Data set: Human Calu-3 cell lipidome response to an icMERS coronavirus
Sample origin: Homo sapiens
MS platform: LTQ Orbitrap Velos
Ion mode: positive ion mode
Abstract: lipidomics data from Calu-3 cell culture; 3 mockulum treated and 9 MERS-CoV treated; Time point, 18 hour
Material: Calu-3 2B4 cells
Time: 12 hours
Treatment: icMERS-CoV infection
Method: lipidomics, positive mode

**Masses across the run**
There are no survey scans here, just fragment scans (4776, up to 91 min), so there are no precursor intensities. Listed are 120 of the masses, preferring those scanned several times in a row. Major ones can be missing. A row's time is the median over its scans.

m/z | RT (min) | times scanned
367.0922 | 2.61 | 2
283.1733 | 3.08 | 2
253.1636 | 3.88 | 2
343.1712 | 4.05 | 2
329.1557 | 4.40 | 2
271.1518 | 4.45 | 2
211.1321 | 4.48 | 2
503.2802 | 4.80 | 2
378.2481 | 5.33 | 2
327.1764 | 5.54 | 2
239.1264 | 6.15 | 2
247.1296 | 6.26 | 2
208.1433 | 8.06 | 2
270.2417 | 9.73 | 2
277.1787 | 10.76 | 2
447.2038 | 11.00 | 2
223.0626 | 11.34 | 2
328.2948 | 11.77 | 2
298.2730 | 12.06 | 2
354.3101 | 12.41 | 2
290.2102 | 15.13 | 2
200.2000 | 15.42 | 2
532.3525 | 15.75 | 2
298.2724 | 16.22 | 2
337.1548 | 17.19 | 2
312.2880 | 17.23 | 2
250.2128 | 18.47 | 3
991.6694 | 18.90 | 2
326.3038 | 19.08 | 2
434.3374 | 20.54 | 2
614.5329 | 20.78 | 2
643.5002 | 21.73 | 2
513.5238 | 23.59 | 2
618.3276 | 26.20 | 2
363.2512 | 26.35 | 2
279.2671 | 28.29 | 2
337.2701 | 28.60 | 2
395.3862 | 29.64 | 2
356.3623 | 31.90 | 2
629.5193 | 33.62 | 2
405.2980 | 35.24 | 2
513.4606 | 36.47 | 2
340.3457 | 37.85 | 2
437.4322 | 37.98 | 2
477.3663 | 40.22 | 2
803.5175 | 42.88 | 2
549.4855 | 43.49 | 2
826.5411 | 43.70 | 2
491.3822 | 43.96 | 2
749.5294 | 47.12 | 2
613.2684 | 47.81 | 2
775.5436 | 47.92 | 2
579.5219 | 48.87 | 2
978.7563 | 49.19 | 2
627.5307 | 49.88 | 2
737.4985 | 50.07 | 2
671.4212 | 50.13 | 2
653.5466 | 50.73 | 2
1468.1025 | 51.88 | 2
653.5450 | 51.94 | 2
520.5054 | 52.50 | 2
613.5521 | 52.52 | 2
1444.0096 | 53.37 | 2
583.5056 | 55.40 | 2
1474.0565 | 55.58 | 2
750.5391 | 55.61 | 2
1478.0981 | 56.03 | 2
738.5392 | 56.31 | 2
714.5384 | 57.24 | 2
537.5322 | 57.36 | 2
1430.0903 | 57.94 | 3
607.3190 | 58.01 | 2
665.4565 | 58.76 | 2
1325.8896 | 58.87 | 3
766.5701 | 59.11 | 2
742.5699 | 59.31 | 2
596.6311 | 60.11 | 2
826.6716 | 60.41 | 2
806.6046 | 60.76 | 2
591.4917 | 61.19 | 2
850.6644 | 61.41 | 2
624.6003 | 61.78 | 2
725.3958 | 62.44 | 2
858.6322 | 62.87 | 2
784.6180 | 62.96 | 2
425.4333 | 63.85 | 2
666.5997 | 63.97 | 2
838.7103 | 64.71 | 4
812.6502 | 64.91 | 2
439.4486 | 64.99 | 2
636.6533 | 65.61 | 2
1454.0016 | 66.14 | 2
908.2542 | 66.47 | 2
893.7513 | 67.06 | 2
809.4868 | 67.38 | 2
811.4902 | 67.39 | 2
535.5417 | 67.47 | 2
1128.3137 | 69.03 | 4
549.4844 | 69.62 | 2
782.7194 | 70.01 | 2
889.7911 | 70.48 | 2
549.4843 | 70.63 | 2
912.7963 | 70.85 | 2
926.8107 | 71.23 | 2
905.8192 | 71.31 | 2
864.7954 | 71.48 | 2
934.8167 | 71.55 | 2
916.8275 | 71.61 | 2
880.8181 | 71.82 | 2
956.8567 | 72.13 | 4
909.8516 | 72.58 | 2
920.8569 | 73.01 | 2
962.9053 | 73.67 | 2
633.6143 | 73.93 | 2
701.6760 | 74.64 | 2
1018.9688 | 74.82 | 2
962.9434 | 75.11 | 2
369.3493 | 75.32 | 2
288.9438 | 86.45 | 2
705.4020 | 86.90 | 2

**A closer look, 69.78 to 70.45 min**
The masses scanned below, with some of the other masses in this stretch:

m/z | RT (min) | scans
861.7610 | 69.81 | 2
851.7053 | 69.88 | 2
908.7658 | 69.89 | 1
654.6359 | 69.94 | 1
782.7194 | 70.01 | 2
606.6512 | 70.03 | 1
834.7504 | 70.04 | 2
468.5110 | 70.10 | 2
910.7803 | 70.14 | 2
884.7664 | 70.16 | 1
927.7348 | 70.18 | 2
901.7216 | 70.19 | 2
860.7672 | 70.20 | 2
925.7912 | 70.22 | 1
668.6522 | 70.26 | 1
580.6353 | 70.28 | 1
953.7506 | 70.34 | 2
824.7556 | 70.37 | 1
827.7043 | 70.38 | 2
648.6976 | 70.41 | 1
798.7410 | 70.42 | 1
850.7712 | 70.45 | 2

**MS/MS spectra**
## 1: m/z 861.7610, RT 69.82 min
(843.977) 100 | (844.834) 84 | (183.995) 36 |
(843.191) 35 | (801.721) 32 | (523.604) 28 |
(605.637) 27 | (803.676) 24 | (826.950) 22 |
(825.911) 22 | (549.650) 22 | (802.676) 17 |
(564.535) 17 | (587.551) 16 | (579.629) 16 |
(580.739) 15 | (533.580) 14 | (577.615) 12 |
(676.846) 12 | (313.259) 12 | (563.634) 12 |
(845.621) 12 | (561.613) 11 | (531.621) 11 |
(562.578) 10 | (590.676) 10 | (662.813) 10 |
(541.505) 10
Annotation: Best ion formula, uncertain: C53H101N2O6+. This ion alone may not settle the call.

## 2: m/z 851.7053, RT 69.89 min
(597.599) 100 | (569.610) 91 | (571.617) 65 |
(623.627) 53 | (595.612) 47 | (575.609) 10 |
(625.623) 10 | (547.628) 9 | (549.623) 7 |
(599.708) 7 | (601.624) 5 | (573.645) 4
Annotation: Likely formula C53H96O6 ([M+Na]+, ion C53H96NaO6+). This scan alone may not settle the call. (p = 0.90).
Peak assignments:
  625.623 C42H82NaO+
  601.624 C40H82NaO+
  597.599 C42H77O+

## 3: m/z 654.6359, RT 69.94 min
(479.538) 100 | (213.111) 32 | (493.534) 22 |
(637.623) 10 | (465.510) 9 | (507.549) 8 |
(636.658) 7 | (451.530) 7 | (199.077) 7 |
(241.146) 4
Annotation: Best ion formula, uncertain: C41H84NO4+.

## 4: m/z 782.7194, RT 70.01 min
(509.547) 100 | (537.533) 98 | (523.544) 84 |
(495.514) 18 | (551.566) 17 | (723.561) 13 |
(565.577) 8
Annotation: Best ion formula, uncertain: C48H96NO6+.

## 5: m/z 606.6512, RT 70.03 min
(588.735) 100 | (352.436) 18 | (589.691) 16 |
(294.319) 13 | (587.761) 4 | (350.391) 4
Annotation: Likely inorganic or metal-containing ion. This scan alone may not settle the call. (p = 0.78)

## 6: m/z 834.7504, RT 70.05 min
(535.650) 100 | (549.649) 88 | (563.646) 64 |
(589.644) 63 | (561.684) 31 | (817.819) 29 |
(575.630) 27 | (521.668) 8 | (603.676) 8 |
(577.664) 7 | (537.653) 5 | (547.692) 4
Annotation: Best ion formula, uncertain: C52H100NO6+. This scan alone may not settle the call.

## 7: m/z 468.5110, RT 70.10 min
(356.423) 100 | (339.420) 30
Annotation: The ion is C31H66NO+. This scan alone may not settle the call.

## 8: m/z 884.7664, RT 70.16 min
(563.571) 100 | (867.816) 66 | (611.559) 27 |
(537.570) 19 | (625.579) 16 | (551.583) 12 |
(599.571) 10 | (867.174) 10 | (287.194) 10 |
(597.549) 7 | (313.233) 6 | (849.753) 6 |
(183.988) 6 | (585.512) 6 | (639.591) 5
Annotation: Best ion formula, uncertain: C56H102NO6+.

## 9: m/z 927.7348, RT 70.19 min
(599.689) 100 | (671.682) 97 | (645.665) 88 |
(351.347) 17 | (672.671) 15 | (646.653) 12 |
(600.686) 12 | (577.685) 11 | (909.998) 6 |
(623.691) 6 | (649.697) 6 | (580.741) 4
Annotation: The ion is C59H100NaO6+. This scan alone may not settle the call.

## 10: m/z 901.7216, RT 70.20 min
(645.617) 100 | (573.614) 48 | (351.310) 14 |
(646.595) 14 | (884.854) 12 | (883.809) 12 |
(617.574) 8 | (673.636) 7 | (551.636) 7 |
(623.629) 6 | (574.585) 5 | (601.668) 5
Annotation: The ion is C57H98NaO6+. This scan alone may not settle the call.

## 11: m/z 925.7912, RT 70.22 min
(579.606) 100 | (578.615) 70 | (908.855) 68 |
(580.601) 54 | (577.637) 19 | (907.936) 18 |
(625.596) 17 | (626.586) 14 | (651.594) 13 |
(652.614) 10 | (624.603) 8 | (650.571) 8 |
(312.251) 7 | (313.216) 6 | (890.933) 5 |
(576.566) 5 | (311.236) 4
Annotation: Best ion formula, uncertain: C58H105N2O6+. This ion alone may not settle the call. (p = 0.73).
Peak assignments:
  652.614 C45H80O2+•
  650.571 C40H76NO5+
  626.586 C42H76NO2+
  580.601 C38H78NO2+
  579.606 C39H79O2+
  577.637 C39H81N2+
  313.216 C21H29O2+
  311.236 C22H31O+

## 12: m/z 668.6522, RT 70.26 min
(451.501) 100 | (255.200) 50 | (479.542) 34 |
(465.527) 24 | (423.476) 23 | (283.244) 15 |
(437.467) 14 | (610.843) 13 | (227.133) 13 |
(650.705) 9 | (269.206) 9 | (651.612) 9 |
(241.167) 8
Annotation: Best ion formula, uncertain: C42H86NO4+. This scan alone may not settle the call.

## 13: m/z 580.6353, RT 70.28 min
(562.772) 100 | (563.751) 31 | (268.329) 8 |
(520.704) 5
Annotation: Likely inorganic or metal-containing ion. (p = 0.80)

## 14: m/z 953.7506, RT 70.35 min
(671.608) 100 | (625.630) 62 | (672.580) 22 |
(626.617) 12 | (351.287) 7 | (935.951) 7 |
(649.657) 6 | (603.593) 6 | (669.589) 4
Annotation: Best ion formula, uncertain: C61H102NaO6+.
Peak assignments:
  671.608 C46H80NaO+
  625.630 C44H81O+

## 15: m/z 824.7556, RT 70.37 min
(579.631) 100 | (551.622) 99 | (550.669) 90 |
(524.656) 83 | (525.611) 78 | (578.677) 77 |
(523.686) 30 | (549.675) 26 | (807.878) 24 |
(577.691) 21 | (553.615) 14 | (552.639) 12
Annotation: Best ion formula, uncertain: C51H100NO6+. What was isolated is the M+2 isotope of that ion.

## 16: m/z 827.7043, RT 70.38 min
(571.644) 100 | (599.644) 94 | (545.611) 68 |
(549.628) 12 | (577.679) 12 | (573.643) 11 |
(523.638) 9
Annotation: The ion is C51H96NaO6+. This scan alone may not settle the call.

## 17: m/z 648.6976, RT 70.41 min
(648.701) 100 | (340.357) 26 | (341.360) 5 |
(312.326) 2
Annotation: [M+H]+ of C44H89NO; a weak lead is N-docosyldocosanamide, CCCCCCCCCCCCCCCCCCCCCCNC(=O)CCCCCCCCCCCCCCCCCCCCC or something close to it. (p = 0.51).
Peak assignments:
  648.701 C44H90NO+ precursor
  340.357 C22H46NO+
  312.326 C20H42NO+

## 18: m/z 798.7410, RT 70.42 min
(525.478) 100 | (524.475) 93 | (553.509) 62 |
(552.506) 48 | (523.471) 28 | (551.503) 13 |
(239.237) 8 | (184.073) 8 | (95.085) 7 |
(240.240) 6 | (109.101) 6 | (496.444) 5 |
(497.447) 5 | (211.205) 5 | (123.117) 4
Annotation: Best ion formula, uncertain: C49H98NO6+. What was isolated is the M+2 isotope of that ion.

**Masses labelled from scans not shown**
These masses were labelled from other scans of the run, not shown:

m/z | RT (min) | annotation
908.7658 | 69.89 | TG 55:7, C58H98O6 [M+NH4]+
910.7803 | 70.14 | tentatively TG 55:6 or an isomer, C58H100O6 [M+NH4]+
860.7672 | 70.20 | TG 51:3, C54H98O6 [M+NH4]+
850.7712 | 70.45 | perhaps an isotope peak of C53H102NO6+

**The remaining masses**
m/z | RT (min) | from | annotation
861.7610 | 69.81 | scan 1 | tentatively C53H101N2O6+
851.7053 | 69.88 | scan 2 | probably C53H96O6 [M+Na]+
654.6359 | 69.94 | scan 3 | tentatively C41H84NO4+
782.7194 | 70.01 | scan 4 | tentatively C48H96NO6+
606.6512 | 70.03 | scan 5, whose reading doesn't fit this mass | unassigned
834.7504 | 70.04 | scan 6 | tentatively C52H100NO6+
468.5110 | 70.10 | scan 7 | probably C31H66NO+
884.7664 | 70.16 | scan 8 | tentatively C56H102NO6+
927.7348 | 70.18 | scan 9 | probably C59H100NaO6+
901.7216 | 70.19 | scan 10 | probably C57H98NaO6+
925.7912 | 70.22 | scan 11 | tentatively C58H105N2O6+
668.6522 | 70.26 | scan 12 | tentatively C42H86NO4+
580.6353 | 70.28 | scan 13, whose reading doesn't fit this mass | unassigned
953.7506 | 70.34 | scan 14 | tentatively C61H102NaO6+
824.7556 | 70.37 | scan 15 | perhaps an isotope peak of C51H100NO6+
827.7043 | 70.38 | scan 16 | probably C51H96NaO6+
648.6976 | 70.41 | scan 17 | tentatively N-docosyldocosanamide or an isomer, C44H89NO [M+H]+
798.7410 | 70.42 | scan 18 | perhaps an isotope peak of C49H98NO6+